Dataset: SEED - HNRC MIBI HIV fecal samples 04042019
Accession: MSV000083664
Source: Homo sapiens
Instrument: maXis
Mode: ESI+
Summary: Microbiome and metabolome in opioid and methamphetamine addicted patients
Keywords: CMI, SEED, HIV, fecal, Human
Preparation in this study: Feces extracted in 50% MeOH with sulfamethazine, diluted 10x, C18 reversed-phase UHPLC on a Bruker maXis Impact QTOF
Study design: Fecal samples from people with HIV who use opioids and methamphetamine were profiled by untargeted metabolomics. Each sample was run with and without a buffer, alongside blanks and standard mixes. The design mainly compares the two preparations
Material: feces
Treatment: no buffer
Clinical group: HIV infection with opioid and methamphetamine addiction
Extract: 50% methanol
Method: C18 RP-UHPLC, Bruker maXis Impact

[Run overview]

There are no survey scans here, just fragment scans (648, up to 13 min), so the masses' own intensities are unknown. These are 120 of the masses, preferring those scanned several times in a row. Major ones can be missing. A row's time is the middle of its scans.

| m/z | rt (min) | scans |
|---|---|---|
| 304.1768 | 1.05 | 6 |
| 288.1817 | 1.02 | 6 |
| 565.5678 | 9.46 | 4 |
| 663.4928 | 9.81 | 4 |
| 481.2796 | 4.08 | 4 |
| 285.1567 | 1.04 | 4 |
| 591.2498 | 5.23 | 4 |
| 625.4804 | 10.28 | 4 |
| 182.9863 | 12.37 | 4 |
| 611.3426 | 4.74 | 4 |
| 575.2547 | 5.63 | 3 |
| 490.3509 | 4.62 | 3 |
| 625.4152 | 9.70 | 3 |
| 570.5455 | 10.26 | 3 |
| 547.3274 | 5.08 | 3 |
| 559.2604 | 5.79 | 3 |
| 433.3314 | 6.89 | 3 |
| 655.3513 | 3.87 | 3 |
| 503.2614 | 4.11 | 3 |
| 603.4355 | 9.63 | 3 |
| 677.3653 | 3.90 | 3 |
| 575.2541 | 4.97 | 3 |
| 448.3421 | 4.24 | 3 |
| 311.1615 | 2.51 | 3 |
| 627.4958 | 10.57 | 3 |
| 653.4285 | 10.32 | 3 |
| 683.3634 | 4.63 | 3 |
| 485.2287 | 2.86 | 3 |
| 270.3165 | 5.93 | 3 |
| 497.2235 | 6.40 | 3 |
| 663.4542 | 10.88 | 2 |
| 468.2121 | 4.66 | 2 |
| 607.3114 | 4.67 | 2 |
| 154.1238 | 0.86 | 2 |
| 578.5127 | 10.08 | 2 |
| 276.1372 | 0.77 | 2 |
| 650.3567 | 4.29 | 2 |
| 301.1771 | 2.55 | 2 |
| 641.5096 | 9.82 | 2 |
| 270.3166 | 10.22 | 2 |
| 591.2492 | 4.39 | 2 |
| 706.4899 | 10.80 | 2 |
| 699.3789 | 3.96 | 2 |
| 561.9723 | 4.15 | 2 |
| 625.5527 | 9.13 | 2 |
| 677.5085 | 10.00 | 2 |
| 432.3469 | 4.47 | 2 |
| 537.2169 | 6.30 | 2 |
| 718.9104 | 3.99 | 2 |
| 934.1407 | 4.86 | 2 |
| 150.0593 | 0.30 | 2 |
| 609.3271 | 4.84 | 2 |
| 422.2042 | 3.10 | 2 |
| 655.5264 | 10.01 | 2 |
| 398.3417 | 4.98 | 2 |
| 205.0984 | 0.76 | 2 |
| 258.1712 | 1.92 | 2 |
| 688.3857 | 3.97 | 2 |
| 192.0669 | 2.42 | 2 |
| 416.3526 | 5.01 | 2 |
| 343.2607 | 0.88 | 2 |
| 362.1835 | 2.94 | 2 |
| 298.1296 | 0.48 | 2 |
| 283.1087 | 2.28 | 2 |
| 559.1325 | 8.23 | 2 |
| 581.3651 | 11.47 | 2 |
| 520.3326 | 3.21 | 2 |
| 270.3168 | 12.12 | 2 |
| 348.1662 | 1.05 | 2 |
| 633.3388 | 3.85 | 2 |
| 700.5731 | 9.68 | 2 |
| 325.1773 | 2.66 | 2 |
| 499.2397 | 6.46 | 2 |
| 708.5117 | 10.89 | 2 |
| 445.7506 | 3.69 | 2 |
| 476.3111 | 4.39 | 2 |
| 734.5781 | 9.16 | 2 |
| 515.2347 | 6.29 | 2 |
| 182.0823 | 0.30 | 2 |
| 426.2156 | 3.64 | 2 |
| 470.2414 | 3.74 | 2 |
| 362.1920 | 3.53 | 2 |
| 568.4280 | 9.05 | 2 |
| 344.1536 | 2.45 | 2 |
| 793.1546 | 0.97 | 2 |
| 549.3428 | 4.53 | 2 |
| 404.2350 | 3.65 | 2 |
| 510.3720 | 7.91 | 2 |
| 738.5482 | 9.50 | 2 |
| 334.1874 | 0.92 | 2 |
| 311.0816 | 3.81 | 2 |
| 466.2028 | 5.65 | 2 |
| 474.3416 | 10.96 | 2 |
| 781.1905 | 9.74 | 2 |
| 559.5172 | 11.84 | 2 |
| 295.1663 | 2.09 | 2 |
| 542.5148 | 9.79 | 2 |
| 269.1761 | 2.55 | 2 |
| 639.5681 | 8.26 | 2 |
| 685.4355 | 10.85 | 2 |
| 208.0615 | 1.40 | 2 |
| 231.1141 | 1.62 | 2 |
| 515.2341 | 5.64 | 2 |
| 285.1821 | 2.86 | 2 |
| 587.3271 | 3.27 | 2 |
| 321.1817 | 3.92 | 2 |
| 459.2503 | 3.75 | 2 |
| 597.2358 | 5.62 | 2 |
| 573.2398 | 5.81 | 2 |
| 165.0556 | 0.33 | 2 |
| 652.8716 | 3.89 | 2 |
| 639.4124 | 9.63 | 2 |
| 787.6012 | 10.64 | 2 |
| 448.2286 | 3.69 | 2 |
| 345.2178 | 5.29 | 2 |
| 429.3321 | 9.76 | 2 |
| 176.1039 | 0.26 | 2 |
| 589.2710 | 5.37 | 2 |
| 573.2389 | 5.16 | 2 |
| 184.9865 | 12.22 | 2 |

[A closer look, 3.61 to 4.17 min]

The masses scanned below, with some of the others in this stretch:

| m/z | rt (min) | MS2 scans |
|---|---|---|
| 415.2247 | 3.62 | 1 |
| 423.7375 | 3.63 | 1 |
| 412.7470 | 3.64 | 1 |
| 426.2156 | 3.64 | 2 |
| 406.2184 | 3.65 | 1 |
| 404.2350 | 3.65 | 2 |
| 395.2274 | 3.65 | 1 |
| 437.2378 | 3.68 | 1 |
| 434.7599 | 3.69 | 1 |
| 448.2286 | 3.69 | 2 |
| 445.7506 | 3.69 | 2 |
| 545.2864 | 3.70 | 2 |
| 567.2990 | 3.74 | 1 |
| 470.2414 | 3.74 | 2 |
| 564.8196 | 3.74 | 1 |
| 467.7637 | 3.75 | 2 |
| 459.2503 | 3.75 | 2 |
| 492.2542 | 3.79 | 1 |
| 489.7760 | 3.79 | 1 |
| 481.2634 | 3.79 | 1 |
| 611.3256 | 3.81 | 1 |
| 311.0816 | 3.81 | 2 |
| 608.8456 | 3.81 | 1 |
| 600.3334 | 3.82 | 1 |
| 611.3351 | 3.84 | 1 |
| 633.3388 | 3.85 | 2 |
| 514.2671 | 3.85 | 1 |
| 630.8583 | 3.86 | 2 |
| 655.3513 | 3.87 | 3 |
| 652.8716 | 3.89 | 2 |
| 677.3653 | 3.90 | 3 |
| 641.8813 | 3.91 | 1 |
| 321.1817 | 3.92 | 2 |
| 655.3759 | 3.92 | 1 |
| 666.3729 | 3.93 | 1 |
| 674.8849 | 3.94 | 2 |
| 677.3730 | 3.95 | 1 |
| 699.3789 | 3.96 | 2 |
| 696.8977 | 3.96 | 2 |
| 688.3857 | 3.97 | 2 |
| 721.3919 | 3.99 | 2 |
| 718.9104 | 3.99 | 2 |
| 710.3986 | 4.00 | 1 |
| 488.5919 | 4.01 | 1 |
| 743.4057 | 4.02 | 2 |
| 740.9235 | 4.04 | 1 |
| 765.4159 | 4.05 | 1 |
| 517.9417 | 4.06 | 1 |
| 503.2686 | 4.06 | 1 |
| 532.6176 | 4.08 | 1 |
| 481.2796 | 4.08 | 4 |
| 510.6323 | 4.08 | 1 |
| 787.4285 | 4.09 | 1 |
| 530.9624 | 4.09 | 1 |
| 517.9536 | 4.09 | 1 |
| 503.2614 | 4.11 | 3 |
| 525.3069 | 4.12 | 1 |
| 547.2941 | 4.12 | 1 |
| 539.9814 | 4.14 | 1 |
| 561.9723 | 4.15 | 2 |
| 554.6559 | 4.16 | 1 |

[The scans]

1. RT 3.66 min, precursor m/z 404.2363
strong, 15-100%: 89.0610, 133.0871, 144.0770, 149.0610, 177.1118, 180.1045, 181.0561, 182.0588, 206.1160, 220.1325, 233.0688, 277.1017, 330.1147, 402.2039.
Low-mass fragments fit 89.0610 C4H9O2+. Possible markers: 89.0610 (polyethylene glycol unit). No formula scored well. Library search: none.

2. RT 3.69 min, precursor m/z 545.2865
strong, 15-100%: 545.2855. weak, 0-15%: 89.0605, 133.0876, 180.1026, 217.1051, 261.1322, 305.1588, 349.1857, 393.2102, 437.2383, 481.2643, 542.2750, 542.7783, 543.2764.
Low-mass fragments fit 89.0605 C4H9O2+. Possible markers: 89.0605 (polyethylene glycol unit). No formula scored well. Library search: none.

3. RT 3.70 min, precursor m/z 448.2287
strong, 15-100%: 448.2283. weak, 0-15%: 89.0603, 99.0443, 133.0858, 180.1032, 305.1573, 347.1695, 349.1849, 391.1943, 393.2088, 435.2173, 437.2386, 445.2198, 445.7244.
Low-mass fragments fit 89.0603 C4H9O2+. Possible markers: 89.0603 (polyethylene glycol unit). No formula scored well. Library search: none.

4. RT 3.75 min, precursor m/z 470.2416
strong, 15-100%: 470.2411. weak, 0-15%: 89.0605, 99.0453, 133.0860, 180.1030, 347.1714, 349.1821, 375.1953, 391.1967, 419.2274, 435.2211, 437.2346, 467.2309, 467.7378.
Low-mass fragments fit 89.0605 C4H9O2+. Possible markers: 89.0605 (polyethylene glycol unit). No formula scored well. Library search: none.

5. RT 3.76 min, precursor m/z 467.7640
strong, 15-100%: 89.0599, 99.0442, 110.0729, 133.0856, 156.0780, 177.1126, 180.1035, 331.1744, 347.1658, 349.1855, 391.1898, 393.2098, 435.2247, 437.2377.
Low-mass fragments fit 89.0599 C4H9O2+. Possible markers: 89.0599 (polyethylene glycol unit). No formula scored well. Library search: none.

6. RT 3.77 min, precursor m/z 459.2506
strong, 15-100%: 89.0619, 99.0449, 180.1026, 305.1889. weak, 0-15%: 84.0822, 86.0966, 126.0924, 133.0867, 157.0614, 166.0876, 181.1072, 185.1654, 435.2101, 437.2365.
Low-mass fragments fit 89.0619 C4H9O2+, 86.0966 C5H12N+, 84.0822 C5H10N+. Possible markers: 89.0619 (polyethylene glycol unit). Candidate ion formulas, none certain: C25H35N2O6+, score 0.10. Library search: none.

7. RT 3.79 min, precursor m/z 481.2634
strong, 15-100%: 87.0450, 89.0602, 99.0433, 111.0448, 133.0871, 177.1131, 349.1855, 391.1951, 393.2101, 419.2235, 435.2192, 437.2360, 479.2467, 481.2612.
[M+Na]+ of C20H42O11, probably decaethylene glycol, OCCOCCOCCOCCOCCOCCOCCOCCOCCOCCO.
Peak assignments:
481.2612 C20H42NaO11+ (precursor)
437.2360 C18H38NaO10+ (loss of C2H4O)
435.2192 C18H36NaO10+ (loss of C2H6O)
419.2235 C18H36NaO9+ (loss of C2H6O2)
393.2101 C16H34NaO9+ (loss of C4H8O2)
349.1855 C14H30NaO8+
177.1131 C8H17O4+ from *CCOCCOCCOCCO
133.0871 C6H13O3+ from *CCOCCOCCO
111.0448 C6H7O2+
89.0602 C4H9O2+ from *CCOCCO
87.0450 C4H7O2+
Ranked candidates for C20H42O11 [M+Na]+:
decaethylene glycol, OCCOCCOCCOCCOCCOCCOCCOCCOCCOCCO (0.83)
something else (0.17)

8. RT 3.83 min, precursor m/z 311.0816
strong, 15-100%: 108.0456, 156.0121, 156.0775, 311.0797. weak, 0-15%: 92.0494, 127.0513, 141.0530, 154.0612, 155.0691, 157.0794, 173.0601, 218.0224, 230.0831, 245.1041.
[M+H]+ of C12H14N4O4S, probably Sulfadimethoxine, COc1cc(NS(=O)(=O)c2ccc(N)cc2)nc(OC)n1.
Peak assignments:
311.0797 C12H15N4O4S+ (precursor)
245.1041 C12H13N4O2+ (loss of H2O2S)
156.0775 C6H10N3O2+ from *Nc1cc(OC)nc(OC)n1
156.0121 C6H6NO2S+ from *S(=O)(=O)c1ccc(N)cc1
154.0612 C6H8N3O2+ from *Nc1cc(OC)nc(OC)n1
108.0456 C6H6NO+
92.0494 C6H6N+ from *c1ccc(N)cc1
Ranked candidates for C12H14N4O4S [M+H]+:
Sulfadimethoxine, COc1cc(NS(=O)(=O)c2ccc(N)cc2)nc(OC)n1 (0.78)
sulphamoprine, COc1cc(OC)nc(NS(=O)(=O)c2ccc(N)cc2)n1 (0.09)
Sulfadoxine, COc1ncnc(NS(=O)(=O)c2ccc(N)cc2)c1OC (0.05)
something else (0.08)

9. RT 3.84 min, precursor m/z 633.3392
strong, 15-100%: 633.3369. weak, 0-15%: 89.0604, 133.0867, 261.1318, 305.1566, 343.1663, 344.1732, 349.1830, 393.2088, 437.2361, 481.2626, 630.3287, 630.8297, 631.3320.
Low-mass fragments fit 89.0604 C4H9O2+. Possible markers: 89.0604 (polyethylene glycol unit). No formula scored well. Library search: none.

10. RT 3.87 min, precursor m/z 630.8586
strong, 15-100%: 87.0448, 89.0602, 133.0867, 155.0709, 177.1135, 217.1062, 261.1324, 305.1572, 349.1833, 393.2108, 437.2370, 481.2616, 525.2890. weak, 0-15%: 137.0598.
Low-mass fragments fit 89.0602 C4H9O2+, 87.0448 C4H7O2+. Possible markers: 89.0602 (polyethylene glycol unit). No formula scored well. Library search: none.

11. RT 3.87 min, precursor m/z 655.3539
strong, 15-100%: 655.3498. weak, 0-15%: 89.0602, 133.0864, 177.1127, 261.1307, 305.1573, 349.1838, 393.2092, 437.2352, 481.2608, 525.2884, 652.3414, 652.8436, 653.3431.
Low-mass fragments fit 89.0602 C4H9O2+. Possible markers: 89.0602 (polyethylene glycol unit). No formula scored well. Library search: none.

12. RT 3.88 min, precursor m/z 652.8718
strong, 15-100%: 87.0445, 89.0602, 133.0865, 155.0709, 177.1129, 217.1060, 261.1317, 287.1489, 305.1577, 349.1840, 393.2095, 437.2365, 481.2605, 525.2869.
Low-mass fragments fit 89.0602 C4H9O2+, 87.0445 C4H7O2+. Possible markers: 89.0602 (polyethylene glycol unit). No formula scored well. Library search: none.

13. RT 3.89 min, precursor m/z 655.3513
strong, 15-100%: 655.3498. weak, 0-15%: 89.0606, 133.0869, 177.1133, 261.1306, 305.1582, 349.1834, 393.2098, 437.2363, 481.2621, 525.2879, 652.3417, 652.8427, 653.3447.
Tentative composition C28H56NaO15+.
Peak assignments:
525.2879 C22H46NaO12+
481.2621 C20H42NaO11+
437.2363 C18H38NaO10+
393.2098 C16H34NaO9+
177.1133 C8H17O4+
133.0869 C6H13O3+
89.0606 C4H9O2+
Ranked candidates for C28H56O15 [M+Na]+:
COC(=O)CCOCCOCCOCCOCCOCCOCCOCCOCCOCCOCCOCCOCCO (0.45)
CC(=O)OCCOCCOCCOCCOCCOCCOCCOCCOCCOCCOCCOCCOCCO (0.04)
something else (0.51)

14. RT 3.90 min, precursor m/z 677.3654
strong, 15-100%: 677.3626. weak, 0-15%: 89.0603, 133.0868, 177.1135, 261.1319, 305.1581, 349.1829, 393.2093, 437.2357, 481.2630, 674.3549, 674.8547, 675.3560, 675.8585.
Low-mass fragments fit 89.0603 C4H9O2+. Possible markers: 89.0603 (polyethylene glycol unit). No formula scored well. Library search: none.

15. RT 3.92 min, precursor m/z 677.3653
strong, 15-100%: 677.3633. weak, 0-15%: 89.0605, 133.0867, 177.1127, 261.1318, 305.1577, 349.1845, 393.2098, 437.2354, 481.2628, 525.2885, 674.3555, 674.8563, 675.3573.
Low-mass fragments fit 89.0605 C4H9O2+. Possible markers: 89.0605 (polyethylene glycol unit). No formula scored well. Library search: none.

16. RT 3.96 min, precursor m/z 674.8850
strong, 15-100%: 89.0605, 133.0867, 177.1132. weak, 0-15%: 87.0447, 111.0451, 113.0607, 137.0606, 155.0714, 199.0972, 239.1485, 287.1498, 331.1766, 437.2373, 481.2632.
Low-mass fragments fit 89.0605 C4H9O2+, 87.0447 C4H7O2+. Possible markers: 89.0605 (polyethylene glycol unit). No formula scored well. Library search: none.

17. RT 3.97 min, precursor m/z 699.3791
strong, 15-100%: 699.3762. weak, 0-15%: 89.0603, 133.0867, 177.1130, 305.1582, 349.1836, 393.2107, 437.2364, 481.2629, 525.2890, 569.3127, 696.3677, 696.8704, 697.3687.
Low-mass fragments fit 89.0603 C4H9O2+. Possible markers: 89.0603 (polyethylene glycol unit). Candidate ion formulas, none certain: C32H59O16+, score 0.36. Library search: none.

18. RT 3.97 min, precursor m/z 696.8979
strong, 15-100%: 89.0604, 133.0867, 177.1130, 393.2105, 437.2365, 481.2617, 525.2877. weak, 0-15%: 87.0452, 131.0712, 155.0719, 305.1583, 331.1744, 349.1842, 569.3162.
Low-mass fragments fit 89.0604 C4H9O2+, 87.0452 C4H7O2+. Possible markers: 89.0604 (polyethylene glycol unit). No formula scored well. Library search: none.

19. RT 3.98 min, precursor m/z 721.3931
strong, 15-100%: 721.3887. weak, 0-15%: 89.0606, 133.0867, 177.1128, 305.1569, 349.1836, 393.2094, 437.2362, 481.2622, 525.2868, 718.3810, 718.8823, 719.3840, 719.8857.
Low-mass fragments fit 89.0606 C4H9O2+. Possible markers: 89.0606 (polyethylene glycol unit). No formula scored well. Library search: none.

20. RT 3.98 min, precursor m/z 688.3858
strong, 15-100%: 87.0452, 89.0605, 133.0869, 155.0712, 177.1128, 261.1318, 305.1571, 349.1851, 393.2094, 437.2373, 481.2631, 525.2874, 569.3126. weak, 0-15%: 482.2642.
Low-mass fragments fit 89.0605 C4H9O2+, 87.0452 C4H7O2+. Possible markers: 89.0605 (polyethylene glycol unit). No formula scored well. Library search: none.

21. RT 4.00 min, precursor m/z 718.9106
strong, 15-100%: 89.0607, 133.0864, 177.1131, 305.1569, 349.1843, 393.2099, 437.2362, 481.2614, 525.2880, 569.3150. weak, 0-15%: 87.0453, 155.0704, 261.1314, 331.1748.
Low-mass fragments fit 89.0607 C4H9O2+, 87.0453 C4H7O2+. Possible markers: 89.0607 (polyethylene glycol unit). No formula scored well. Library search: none.

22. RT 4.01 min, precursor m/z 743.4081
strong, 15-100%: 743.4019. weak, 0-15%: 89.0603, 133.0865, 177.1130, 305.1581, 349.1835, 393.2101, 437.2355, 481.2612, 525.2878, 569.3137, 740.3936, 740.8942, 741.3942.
Low-mass fragments fit 89.0603 C4H9O2+. Possible markers: 89.0603 (polyethylene glycol unit). No formula scored well. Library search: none.

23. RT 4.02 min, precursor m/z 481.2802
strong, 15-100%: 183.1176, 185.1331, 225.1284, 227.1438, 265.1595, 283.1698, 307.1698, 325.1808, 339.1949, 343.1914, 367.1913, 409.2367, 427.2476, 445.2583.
Tentative composition C26H41O8+. A better scan would help confirm this.
Peak assignments:
445.2583 C26H37O6+ (loss of 2 H2O)
427.2476 C26H35O5+ (loss of 3 H2O)
409.2367 C26H33O4+
367.1913 C23H27O4+
227.1438 C16H19O+
225.1284 C16H17O+
185.1331 C14H17+
183.1176 C14H15+

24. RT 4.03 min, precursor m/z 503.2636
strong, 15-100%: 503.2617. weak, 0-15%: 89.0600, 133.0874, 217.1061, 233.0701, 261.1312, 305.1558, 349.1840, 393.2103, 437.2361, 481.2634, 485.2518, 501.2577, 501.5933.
Tentative composition C26H40NaO8+. Another ion of the same compound would help confirm this.
Peak assignments:
485.2518 C26H38NaO7+ (loss of H2O)
217.1061 C8H18NaO5+
133.0874 C6H13O3+
89.0600 C4H9O2+

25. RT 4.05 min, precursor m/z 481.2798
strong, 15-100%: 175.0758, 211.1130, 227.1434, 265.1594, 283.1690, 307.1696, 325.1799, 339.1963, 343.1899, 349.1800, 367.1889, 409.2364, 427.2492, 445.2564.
Tentative composition C26H41O8+. A better scan would help confirm this.
Peak assignments:
427.2492 C26H35O5+ (loss of 3 H2O)
409.2364 C26H33O4+
349.1800 C23H25O3+
227.1434 C16H19O+
211.1130 C15H15O+
175.0758 C11H11O2+

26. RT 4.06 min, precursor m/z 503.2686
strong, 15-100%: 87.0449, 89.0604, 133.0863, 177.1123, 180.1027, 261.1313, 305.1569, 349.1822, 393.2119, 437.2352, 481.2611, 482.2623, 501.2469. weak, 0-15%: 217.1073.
Tentative composition C26H40NaO8+. Another ion of the same compound would help confirm this.
Peak assignments:
393.2119 C25H29O4+
305.1569 C12H26NaO7+
177.1123 C8H17O4+
133.0863 C6H13O3+
89.0604 C4H9O2+
87.0449 C4H7O2+

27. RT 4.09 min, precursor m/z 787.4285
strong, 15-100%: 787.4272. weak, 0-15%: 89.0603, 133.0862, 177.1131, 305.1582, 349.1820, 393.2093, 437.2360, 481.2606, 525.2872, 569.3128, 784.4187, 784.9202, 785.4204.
Low-mass fragments fit 89.0603 C4H9O2+. Possible markers: 89.0603 (polyethylene glycol unit). No formula scored well. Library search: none.

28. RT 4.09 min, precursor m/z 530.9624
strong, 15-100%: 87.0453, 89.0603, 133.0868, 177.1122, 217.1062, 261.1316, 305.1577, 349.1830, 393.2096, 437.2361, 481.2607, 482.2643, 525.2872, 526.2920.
Low-mass fragments fit 89.0603 C4H9O2+, 87.0453 C4H7O2+. Possible markers: 89.0603 (polyethylene glycol unit). No formula scored well. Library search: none.

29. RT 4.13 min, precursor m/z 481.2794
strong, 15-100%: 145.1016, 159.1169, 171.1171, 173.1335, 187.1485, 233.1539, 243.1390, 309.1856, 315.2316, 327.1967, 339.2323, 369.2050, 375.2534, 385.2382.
Tentative composition C26H41O8+.
Peak assignments:
385.2382 C24H33O4+
375.2534 C23H35O4+
369.2050 C23H29O4+
339.2323 C23H31O2+
315.2316 C21H31O2+
243.1390 C16H19O2+
233.1539 C15H21O2+
187.1485 C14H19+
173.1335 C13H17+
171.1171 C13H15+
159.1169 C12H15+
145.1016 C11H13+

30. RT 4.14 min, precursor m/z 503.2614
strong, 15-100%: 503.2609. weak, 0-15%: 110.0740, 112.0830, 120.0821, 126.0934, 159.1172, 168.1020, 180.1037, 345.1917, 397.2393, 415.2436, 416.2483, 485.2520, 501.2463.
Neutral losses: H2O to 485.2520. Low-mass fragments fit 126.0934 C7H12NO+, 120.0821 C8H10N+. Possible markers: 120.0821 (phenylalanine immonium). Candidate ion formulas, none certain: C23H39N2O10+, score 0.29. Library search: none.

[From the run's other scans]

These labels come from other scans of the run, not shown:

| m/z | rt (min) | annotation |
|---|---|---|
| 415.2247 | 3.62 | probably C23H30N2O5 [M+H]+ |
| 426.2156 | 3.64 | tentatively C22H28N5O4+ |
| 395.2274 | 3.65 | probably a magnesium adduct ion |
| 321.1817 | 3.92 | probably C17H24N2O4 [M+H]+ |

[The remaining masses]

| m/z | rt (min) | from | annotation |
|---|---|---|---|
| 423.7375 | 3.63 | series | probably an ethoxylated polymer, one of a series 44.026 Da apart in neutral mass |
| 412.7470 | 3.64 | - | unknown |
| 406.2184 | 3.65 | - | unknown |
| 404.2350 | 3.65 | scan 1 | unknown |
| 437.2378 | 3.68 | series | probably an ethoxylated polymer, one of a series 44.026 Da apart in neutral mass |
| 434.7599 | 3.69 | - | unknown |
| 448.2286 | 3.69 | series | probably an ethoxylated polymer, one of a series 44.026 Da apart in neutral mass |
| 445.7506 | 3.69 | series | probably an ethoxylated polymer, one of a series 44.026 Da apart in neutral mass |
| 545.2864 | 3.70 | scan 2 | unknown |
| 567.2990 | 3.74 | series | probably an ethoxylated polymer, one of a series 44.026 Da apart in neutral mass |
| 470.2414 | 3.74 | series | probably an ethoxylated polymer, one of a series 44.026 Da apart in neutral mass |
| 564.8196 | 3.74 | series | probably an ethoxylated polymer, one of a series 44.026 Da apart in neutral mass |
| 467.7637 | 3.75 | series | probably an ethoxylated polymer, one of a series 44.026 Da apart in neutral mass |
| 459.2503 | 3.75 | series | probably an ethoxylated polymer, one of a series 44.026 Da apart in neutral mass |
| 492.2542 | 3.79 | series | probably an ethoxylated polymer, one of a series 44.026 Da apart in neutral mass |
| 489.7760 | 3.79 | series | probably an ethoxylated polymer, one of a series 44.026 Da apart in neutral mass |
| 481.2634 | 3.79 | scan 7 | likely decaethylene glycol, C20H42O11 [M+Na]+, usually a lab contaminant |
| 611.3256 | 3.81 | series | probably an ethoxylated polymer, one of a series 44.026 Da apart in neutral mass |
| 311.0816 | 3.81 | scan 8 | likely Sulfadimethoxine, C12H14N4O4S [M+H]+, often an added standard |
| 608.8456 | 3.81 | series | probably an ethoxylated polymer, one of a series 44.026 Da apart in neutral mass |
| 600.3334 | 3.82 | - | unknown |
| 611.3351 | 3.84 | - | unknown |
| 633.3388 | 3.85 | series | probably an ethoxylated polymer, one of a series 44.026 Da apart in neutral mass |
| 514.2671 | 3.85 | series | probably an ethoxylated polymer, one of a series 44.026 Da apart in neutral mass |
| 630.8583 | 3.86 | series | probably an ethoxylated polymer, one of a series 44.026 Da apart in neutral mass |
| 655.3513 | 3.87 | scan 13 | tentatively C28H56NaO15+, in a PEG-type series, so probably a contaminant |
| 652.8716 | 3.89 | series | probably an ethoxylated polymer, one of a series 44.026 Da apart in neutral mass |
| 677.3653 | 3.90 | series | probably an ethoxylated polymer, one of a series 44.026 Da apart in neutral mass |
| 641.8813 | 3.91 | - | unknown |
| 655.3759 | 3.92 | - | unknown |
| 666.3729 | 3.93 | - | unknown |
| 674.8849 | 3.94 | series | probably an ethoxylated polymer, one of a series 44.026 Da apart in neutral mass |
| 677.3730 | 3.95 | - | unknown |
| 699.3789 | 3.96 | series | probably an ethoxylated polymer, one of a series 44.026 Da apart in neutral mass |
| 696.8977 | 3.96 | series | probably an ethoxylated polymer, one of a series 44.026 Da apart in neutral mass |
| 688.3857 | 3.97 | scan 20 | unknown |
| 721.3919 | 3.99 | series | probably an ethoxylated polymer, one of a series 44.026 Da apart in neutral mass |
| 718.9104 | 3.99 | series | probably an ethoxylated polymer, one of a series 44.026 Da apart in neutral mass |
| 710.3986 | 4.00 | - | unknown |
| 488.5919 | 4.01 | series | probably an ethoxylated polymer, one of a series 44.026 Da apart in neutral mass |
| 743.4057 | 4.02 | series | probably an ethoxylated polymer, one of a series 44.026 Da apart in neutral mass |
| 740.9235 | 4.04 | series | probably an ethoxylated polymer, one of a series 44.026 Da apart in neutral mass |
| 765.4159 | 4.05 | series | probably an ethoxylated polymer, one of a series 44.026 Da apart in neutral mass |
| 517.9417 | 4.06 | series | probably an ethoxylated polymer, one of a series 44.026 Da apart in neutral mass |
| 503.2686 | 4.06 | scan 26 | tentatively C26H40NaO8+, in a PEG-type series, so probably a contaminant |
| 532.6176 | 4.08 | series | probably an ethoxylated polymer, one of a series 44.026 Da apart in neutral mass |
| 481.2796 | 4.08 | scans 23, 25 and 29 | tentatively C26H41O8+, in a PEG-type series, so probably a contaminant |
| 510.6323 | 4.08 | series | probably an ethoxylated polymer, one of a series 44.026 Da apart in neutral mass |
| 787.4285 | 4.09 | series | probably an ethoxylated polymer, one of a series 44.026 Da apart in neutral mass |
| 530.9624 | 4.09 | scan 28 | unknown |
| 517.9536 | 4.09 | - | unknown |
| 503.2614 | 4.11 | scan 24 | tentatively C26H40NaO8+ |
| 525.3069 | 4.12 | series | probably an ethoxylated polymer, one of a series 44.026 Da apart in neutral mass |
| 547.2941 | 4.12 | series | probably an ethoxylated polymer, one of a series 44.026 Da apart in neutral mass |
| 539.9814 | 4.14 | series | probably an ethoxylated polymer, one of a series 44.026 Da apart in neutral mass |
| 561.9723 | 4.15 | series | probably an ethoxylated polymer, one of a series 44.026 Da apart in neutral mass |
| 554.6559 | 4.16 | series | probably an ethoxylated polymer, one of a series 44.026 Da apart in neutral mass |